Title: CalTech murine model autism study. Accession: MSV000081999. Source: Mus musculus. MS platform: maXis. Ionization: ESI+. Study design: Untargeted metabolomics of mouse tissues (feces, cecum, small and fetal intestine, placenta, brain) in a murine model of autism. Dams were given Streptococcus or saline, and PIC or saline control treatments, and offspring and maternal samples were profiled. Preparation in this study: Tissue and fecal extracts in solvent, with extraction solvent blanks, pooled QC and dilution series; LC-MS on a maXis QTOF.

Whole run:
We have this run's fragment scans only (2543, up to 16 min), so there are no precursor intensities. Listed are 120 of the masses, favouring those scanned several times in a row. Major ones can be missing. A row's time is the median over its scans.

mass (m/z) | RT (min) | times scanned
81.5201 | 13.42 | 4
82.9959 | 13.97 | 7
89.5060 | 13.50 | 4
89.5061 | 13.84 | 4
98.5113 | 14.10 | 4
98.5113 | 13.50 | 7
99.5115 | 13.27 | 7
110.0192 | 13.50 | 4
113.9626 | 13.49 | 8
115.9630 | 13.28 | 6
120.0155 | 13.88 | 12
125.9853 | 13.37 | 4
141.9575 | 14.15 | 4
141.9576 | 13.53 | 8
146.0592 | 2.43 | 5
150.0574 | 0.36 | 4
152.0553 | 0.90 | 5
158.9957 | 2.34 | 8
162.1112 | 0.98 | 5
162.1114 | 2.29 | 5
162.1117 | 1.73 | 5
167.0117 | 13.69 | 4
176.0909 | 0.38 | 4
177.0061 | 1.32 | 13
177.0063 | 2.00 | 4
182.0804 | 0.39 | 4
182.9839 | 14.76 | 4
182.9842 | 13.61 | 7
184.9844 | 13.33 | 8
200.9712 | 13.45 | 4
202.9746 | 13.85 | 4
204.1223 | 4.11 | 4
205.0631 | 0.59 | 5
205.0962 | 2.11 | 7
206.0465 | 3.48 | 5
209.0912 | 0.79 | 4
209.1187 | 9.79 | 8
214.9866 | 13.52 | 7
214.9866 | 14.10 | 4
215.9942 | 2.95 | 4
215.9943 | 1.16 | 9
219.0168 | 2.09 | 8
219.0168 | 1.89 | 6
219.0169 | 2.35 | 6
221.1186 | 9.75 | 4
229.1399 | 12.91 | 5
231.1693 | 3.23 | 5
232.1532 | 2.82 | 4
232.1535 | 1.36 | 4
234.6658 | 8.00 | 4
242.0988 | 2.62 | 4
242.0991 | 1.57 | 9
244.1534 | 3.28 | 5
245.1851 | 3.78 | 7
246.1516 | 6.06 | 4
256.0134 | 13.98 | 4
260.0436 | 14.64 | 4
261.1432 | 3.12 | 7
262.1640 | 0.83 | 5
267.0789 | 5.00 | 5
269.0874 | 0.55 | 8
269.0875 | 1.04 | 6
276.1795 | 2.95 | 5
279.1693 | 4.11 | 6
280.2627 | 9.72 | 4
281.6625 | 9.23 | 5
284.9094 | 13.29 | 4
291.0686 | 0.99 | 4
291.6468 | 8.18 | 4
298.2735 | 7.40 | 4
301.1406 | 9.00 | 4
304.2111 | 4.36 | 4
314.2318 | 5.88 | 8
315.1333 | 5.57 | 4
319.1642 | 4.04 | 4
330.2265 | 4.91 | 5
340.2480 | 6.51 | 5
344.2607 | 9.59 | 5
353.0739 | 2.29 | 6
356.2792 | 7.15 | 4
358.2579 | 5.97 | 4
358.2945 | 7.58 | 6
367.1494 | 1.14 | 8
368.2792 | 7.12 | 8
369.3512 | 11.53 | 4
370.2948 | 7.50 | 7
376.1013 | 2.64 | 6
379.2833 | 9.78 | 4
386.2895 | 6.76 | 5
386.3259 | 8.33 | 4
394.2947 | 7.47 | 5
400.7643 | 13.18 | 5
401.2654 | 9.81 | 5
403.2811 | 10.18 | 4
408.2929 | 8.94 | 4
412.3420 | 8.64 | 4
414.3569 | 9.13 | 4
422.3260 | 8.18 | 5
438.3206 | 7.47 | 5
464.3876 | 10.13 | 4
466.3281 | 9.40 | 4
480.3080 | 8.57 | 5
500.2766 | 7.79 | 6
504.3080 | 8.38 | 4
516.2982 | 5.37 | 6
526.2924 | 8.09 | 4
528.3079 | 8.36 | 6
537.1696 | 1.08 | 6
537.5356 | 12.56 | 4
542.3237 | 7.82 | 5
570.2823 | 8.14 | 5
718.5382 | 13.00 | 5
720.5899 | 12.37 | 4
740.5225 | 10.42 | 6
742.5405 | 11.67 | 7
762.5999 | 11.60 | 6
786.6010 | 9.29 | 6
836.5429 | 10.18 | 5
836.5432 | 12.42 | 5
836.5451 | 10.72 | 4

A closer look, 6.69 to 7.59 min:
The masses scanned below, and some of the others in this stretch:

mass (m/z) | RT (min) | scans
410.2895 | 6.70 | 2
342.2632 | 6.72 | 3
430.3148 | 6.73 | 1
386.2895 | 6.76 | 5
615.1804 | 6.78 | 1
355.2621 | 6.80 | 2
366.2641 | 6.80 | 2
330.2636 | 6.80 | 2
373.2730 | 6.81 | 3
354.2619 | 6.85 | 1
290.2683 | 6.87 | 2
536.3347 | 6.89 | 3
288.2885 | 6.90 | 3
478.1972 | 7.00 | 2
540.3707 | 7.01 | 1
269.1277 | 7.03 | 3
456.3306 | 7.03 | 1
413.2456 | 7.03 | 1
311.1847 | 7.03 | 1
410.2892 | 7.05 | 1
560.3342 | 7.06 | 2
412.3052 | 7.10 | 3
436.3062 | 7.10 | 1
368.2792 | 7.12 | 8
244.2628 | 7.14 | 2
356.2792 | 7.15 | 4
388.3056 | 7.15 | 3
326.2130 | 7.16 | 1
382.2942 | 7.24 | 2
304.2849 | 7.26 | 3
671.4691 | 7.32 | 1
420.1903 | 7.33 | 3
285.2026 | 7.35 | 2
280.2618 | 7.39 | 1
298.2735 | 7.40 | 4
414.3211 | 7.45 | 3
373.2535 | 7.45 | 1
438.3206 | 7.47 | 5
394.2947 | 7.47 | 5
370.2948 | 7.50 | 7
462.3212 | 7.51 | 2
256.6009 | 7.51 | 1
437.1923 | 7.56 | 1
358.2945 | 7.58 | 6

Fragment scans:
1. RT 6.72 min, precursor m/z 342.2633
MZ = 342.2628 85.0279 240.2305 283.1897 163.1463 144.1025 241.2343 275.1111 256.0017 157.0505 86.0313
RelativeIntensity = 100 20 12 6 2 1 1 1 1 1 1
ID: acylcarnitine; CAR 12:1; C19H35NO4; [M+H]+.
Peak assignments:
- m/z 85.0279 C4H5O2+
- m/z 163.1463 C12H19+
- m/z 240.2305 C15H30NO+
- m/z 283.1897 C16H27O4+ (C3H9N lost)
- m/z 342.2628 C19H36NO4+ (precursor)

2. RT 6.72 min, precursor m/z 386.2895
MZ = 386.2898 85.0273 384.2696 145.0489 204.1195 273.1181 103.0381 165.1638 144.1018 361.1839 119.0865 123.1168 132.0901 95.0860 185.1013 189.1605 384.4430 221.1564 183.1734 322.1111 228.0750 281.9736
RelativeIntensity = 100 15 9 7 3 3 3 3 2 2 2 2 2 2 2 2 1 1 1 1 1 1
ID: Fragments are those of a acylcarnitine. Mass fits CAR 14:1;O, C21H39NO5, as [M+H]+.
Peak assignments:
- m/z 85.0273 C4H5O2+
- m/z 95.0860 C7H11+
- m/z 103.0381 C4H7O3+
- m/z 123.1168 C9H15+
- m/z 144.1018 C7H14NO2+
- m/z 145.0489 C6H9O4+
- m/z 165.1638 C12H21+
- m/z 183.1734 C12H23O+
- m/z 386.2898 C21H40NO5+ (precursor)

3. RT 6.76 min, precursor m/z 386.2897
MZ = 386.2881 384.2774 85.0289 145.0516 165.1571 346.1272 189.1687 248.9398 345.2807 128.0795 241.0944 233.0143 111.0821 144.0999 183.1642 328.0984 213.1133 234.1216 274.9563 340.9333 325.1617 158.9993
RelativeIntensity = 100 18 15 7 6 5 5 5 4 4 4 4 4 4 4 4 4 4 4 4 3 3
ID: acylcarnitine; CAR 14:1;O; C21H39NO5; [M+H]+. Only the carbons, unsaturation and extra oxygens of the chain are known.
Peak assignments:
- m/z 85.0289 C4H5O2+
- m/z 145.0516 C9H7NO+•
- m/z 386.2881 C21H40NO5+ (precursor)

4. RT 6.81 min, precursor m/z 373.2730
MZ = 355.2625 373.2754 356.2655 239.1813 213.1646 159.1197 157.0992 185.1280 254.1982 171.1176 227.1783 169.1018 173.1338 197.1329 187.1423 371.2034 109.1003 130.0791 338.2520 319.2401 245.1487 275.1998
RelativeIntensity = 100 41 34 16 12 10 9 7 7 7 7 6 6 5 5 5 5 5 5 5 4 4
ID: Composition C24H37O3+; not identified further. Confidence 1.00.
Peak assignments:
- m/z 109.1003 C8H13+
- m/z 227.1783 C17H23+
- m/z 275.1998 C18H27O2+ (C6H10O lost)
- m/z 319.2401 C24H31+ (3 H2O lost)
- m/z 355.2625 C24H35O2+ (H2O lost)
- m/z 373.2754 C24H37O3+ (precursor)

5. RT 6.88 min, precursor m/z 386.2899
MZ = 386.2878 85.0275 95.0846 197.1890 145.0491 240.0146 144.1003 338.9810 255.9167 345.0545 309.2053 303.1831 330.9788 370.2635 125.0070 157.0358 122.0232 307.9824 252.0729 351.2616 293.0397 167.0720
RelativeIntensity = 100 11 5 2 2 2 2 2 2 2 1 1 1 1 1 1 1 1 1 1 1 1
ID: CAR 14:1;O, C21H39NO5, [M+H]+; acylcarnitine by its class-specific fragments.
Peak assignments:
- m/z 85.0275 C4H5O2+
- m/z 95.0846 C7H11+
- m/z 122.0232 C6H4NO2+
- m/z 144.1003 C7H14NO2+
- m/z 145.0491 C6H9O4+
- m/z 157.0358 C6H7NO4+•
- m/z 197.1890 C13H25O+
- m/z 309.2053 C18H29O4+
- m/z 386.2878 C21H40NO5+ (precursor)

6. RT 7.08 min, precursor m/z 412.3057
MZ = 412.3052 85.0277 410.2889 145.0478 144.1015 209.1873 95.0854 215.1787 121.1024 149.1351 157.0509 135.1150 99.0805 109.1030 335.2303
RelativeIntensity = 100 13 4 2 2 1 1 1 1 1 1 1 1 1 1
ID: acylcarnitine; CAR 16:2;O; C23H41NO5; [M+H]+.
Peak assignments:
- m/z 85.0277 C4H5O2+
- m/z 95.0854 C7H11+
- m/z 99.0805 C6H11O+
- m/z 144.1015 C7H14NO2+
- m/z 145.0478 C6H9O4+
- m/z 215.1787 C16H23+
- m/z 412.3052 C23H42NO5+ (precursor)

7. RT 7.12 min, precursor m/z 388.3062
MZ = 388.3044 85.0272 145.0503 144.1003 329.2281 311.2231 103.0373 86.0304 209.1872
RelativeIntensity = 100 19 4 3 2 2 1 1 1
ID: CAR 14:0;O, C21H41NO5, [M+H]+; acylcarnitine by its class-specific fragments.
Peak assignments:
- m/z 85.0272 C4H5O2+
- m/z 144.1003 C7H14NO2+
- m/z 388.3044 C21H42NO5+ (precursor)

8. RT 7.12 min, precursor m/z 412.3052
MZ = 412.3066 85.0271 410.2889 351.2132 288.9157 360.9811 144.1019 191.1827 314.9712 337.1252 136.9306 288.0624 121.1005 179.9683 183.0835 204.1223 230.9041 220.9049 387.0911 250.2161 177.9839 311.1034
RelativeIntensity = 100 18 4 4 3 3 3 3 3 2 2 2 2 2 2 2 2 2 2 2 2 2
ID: Fragments are those of a acylcarnitine. Mass fits CAR 16:2;O, C23H41NO5, as [M+H]+.
Peak assignments:
- m/z 85.0271 C4H5O2+
- m/z 121.1005 C9H13+
- m/z 144.1019 C7H14NO2+
- m/z 204.1223 C9H18NO4+
- m/z 250.2161 C16H28NO+
- m/z 412.3066 C23H42NO5+ (precursor)

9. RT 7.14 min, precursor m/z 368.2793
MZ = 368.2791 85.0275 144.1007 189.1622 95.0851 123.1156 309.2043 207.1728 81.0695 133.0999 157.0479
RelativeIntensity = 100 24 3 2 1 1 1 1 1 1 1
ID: Level 3: CAR 14:2 | C21H37NO4 | [M+H]+.
Peak assignments:
- m/z 81.0695 C6H9+
- m/z 85.0275 C4H5O2+
- m/z 95.0851 C7H11+
- m/z 123.1156 C9H15+
- m/z 133.0999 C10H13+
- m/z 144.1007 C7H14NO2+
- m/z 157.0479 C7H9O4+
- m/z 189.1622 C14H21+
- m/z 207.1728 C14H23O+
- m/z 309.2043 C18H29O4+ (C3H9N lost)
- m/z 368.2791 C21H38NO4+ (precursor)

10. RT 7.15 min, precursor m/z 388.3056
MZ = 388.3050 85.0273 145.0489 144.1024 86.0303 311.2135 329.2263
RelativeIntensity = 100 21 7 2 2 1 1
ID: acylcarnitine; CAR 14:0;O; C21H41NO5; [M+H]+.
Peak assignments:
- m/z 85.0273 C4H5O2+
- m/z 145.0489 C6H9O4+
- m/z 388.3050 C21H42NO5+ (precursor)

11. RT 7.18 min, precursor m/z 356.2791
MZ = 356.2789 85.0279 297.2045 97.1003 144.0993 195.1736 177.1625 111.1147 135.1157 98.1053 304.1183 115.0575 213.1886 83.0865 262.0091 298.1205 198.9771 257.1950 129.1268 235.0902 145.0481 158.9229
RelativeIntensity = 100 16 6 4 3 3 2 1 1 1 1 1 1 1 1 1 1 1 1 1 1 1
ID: Composition C20H38NO4+; not identified further. Confidence 0.98. Likely class: Fatty Acyls.
Peak assignments:
- m/z 85.0279 C4H5O2+
- m/z 97.1003 C7H13+
- m/z 129.1268 C8H17O+
- m/z 135.1157 C10H15+
- m/z 145.0481 C6H9O4+
- m/z 177.1625 C13H21+
- m/z 195.1736 C13H23O+
- m/z 297.2045 C17H29O4+ (C3H9N lost)
- m/z 356.2789 C20H38NO4+ (precursor)

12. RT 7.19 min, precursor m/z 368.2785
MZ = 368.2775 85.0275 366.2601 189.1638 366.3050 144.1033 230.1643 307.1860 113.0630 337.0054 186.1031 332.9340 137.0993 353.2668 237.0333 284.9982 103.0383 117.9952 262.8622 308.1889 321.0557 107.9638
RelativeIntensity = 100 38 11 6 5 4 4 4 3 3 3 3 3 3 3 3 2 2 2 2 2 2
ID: Composition C21H38NO4+; not identified further. Confidence 0.95. Likely class: Fatty Acyls.
Peak assignments:
- m/z 85.0275 C4H5O2+
- m/z 103.0383 C4H7O3+
- m/z 189.1638 C14H21+
- m/z 368.2775 C21H38NO4+ (precursor)

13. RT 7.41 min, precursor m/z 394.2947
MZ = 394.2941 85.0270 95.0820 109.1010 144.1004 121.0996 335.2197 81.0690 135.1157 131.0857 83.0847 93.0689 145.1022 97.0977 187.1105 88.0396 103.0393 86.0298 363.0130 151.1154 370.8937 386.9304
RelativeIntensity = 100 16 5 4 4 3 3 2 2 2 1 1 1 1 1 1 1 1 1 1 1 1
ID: CAR 16:3, C23H39NO4, [M+H]+; acylcarnitine by its class-specific fragments.
Peak assignments:
- m/z 81.0690 C6H9+
- m/z 83.0847 C6H11+
- m/z 88.0396 C3H6NO2+
- m/z 93.0689 C7H9+
- m/z 103.0393 C4H7O3+
- m/z 109.1010 C8H13+
- m/z 121.0996 C9H13+
- m/z 131.0857 C10H11+
- m/z 135.1157 C10H15+
- m/z 144.1004 C7H14NO2+
- m/z 187.1105 C13H15O+
- m/z 335.2197 C20H31O4+ (C3H9N lost)
- m/z 394.2941 C23H40NO4+ (precursor)

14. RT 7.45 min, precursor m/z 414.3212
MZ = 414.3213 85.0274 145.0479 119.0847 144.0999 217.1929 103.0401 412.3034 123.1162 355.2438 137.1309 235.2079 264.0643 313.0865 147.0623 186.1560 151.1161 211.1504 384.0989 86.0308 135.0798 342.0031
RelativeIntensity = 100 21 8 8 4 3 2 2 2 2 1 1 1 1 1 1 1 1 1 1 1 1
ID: Level 3: CAR 16:1;O | C23H43NO5 | [M+H]+.
Peak assignments:
- m/z 85.0274 C4H5O2+
- m/z 103.0401 C7H5N+•
- m/z 119.0847 C9H11+
- m/z 123.1162 C9H15+
- m/z 135.0798 C9H11O+
- m/z 137.1309 C10H17+
- m/z 145.0479 C6H9O4+
- m/z 217.1929 C16H25+
- m/z 355.2438 C20H35O5+ (C3H9N lost)
- m/z 414.3213 C23H44NO5+ (precursor)

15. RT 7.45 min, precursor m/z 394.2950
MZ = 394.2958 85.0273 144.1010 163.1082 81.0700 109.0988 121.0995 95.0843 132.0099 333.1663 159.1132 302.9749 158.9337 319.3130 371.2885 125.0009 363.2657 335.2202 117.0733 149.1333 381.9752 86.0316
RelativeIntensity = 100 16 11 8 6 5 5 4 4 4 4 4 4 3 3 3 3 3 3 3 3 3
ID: Level 3: CAR 16:3 | C23H39NO4 | [M+H]+.
Peak assignments:
- m/z 81.0700 C6H9+
- m/z 85.0273 C4H5O2+
- m/z 95.0843 C7H11+
- m/z 144.1010 C7H14NO2+
- m/z 335.2202 C20H31O4+ (C3H9N lost)
- m/z 394.2958 C23H40NO4+ (precursor)

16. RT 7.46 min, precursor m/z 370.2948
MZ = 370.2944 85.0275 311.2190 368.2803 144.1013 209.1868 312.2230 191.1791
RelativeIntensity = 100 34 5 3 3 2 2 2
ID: Fragments are those of a acylcarnitine. Mass fits CAR 14:1, C21H39NO4, as [M+H]+.
Peak assignments:
- m/z 85.0275 C4H5O2+
- m/z 144.1013 C7H14NO2+
- m/z 191.1791 C14H23+
- m/z 311.2190 C18H31O4+ (C3H9N lost)
- m/z 370.2944 C21H40NO4+ (precursor)

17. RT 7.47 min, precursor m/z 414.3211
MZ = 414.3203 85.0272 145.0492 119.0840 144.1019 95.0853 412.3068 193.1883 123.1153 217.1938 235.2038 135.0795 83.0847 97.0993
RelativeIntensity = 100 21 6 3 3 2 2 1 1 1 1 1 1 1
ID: Lipid: CAR 16:1;O (C23H43NO5, [M+H]+). The places of the oxygens and of any double bond are not determined.
Peak assignments:
- m/z 83.0847 C6H11+
- m/z 85.0272 C4H5O2+
- m/z 95.0853 C7H11+
- m/z 119.0840 C9H11+
- m/z 123.1153 C9H15+
- m/z 135.0795 C9H11O+
- m/z 144.1019 C7H14NO2+
- m/z 145.0492 C6H9O4+
- m/z 217.1938 C16H25+
- m/z 235.2038 C16H27O+
- m/z 414.3203 C23H44NO5+ (precursor)

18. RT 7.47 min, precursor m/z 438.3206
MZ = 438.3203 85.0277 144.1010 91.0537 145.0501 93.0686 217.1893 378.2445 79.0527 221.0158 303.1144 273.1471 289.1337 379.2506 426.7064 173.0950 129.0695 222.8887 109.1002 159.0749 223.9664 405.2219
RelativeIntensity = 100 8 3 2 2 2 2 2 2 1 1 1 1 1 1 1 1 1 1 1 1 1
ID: [M+H]+ of CAR 18:3;O, C25H43NO5 (rule-based lipid annotation). Only the carbons, unsaturation and extra oxygens of the chain are known.
Peak assignments:
- m/z 85.0277 C4H5O2+
- m/z 91.0537 C7H7+
- m/z 93.0686 C7H9+
- m/z 109.1002 C8H13+
- m/z 129.0695 C10H9+
- m/z 144.1010 C7H14NO2+
- m/z 173.0950 C12H13O+
- m/z 438.3203 C25H44NO5+ (precursor)

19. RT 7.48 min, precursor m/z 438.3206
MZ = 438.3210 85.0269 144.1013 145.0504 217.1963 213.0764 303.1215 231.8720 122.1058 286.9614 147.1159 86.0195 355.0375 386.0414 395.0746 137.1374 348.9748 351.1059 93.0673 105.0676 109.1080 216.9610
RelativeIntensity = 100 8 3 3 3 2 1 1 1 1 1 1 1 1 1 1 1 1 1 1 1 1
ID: Fragments are those of a acylcarnitine. Mass fits CAR 18:3;O, C25H43NO5, as [M+H]+.
Peak assignments:
- m/z 144.1013 C7H14NO2+
- m/z 147.1159 C11H15+
- m/z 438.3210 C25H44NO5+ (precursor)

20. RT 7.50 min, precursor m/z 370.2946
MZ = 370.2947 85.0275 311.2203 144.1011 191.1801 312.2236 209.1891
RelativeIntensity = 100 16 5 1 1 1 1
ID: Fragments are those of a acylcarnitine. Mass fits CAR 14:1, C21H39NO4, as [M+H]+.
Peak assignments:
- m/z 85.0275 C4H5O2+
- m/z 144.1011 C7H14NO2+
- m/z 209.1891 C14H25O+
- m/z 311.2203 C18H31O4+ (C3H9N lost)
- m/z 370.2947 C21H40NO4+ (precursor)

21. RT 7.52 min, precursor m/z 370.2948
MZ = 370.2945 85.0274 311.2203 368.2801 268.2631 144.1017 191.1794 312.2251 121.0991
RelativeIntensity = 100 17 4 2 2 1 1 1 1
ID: acylcarnitine; CAR 14:1; C21H39NO4; [M+H]+.
Peak assignments:
- m/z 85.0274 C4H5O2+
- m/z 144.1017 C7H14NO2+
- m/z 191.1794 C14H23+
- m/z 268.2631 C17H34NO+
- m/z 311.2203 C18H31O4+ (C3H9N lost)
- m/z 370.2945 C21H40NO4+ (precursor)

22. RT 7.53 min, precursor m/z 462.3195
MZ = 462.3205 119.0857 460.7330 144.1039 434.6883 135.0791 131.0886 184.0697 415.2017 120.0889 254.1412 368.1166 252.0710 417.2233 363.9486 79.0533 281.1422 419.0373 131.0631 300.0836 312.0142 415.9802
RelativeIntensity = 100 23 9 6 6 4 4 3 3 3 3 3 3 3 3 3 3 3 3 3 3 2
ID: Best ion formula, uncertain: C27H44NO5+. This scan alone may not settle the call.

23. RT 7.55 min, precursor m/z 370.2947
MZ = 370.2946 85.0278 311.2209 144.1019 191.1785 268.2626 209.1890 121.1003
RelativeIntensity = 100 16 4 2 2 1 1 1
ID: Level 3: CAR 14:1 | C21H39NO4 | [M+H]+. Double-bond position and branching are not determined.
Peak assignments:
- m/z 85.0278 C4H5O2+
- m/z 121.1003 C9H13+
- m/z 144.1019 C7H14NO2+
- m/z 191.1785 C14H23+
- m/z 209.1890 C14H25O+
- m/z 268.2626 C17H34NO+
- m/z 311.2209 C18H31O4+ (C3H9N lost)
- m/z 370.2946 C21H40NO4+ (precursor)

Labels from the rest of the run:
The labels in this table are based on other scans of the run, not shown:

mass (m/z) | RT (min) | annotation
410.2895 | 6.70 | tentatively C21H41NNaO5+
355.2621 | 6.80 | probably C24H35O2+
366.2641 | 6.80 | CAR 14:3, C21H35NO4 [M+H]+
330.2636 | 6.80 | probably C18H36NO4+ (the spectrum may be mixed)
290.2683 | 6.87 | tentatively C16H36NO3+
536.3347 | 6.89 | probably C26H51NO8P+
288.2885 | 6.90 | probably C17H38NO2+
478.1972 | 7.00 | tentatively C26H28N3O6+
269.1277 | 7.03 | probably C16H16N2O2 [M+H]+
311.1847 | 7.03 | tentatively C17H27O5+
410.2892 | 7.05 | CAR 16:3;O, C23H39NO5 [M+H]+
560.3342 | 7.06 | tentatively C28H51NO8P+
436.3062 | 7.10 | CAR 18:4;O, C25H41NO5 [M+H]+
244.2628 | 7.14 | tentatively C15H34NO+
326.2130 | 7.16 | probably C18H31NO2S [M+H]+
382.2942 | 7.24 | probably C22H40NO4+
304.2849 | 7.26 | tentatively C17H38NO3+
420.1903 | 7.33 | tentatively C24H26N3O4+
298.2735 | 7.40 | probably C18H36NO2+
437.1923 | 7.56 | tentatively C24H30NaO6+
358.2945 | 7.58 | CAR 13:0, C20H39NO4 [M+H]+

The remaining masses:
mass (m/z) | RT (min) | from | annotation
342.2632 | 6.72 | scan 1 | CAR 12:1, C19H35NO4 [M+H]+
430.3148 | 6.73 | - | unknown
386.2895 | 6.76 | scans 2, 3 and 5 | CAR 14:1;O, C21H39NO5 [M+H]+
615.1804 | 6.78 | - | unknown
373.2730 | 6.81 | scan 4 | C24H37O3+
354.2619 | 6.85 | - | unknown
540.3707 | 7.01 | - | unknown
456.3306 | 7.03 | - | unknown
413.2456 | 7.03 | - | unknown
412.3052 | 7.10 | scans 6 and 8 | CAR 16:2;O, C23H41NO5 [M+H]+
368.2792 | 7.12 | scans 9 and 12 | CAR 14:2, C21H37NO4 [M+H]+
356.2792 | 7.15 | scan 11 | C20H38NO4+
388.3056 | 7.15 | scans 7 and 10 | CAR 14:0;O, C21H41NO5 [M+H]+
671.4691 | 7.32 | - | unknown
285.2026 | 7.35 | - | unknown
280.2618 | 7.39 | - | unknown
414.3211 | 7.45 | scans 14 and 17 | CAR 16:1;O, C23H43NO5 [M+H]+
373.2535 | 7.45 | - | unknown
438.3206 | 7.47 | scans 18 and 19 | CAR 18:3;O, C25H43NO5 [M+H]+
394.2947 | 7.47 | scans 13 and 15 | CAR 16:3, C23H39NO4 [M+H]+
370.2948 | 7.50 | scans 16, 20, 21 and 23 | CAR 14:1, C21H39NO4 [M+H]+
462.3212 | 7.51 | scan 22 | tentatively C27H44NO5+
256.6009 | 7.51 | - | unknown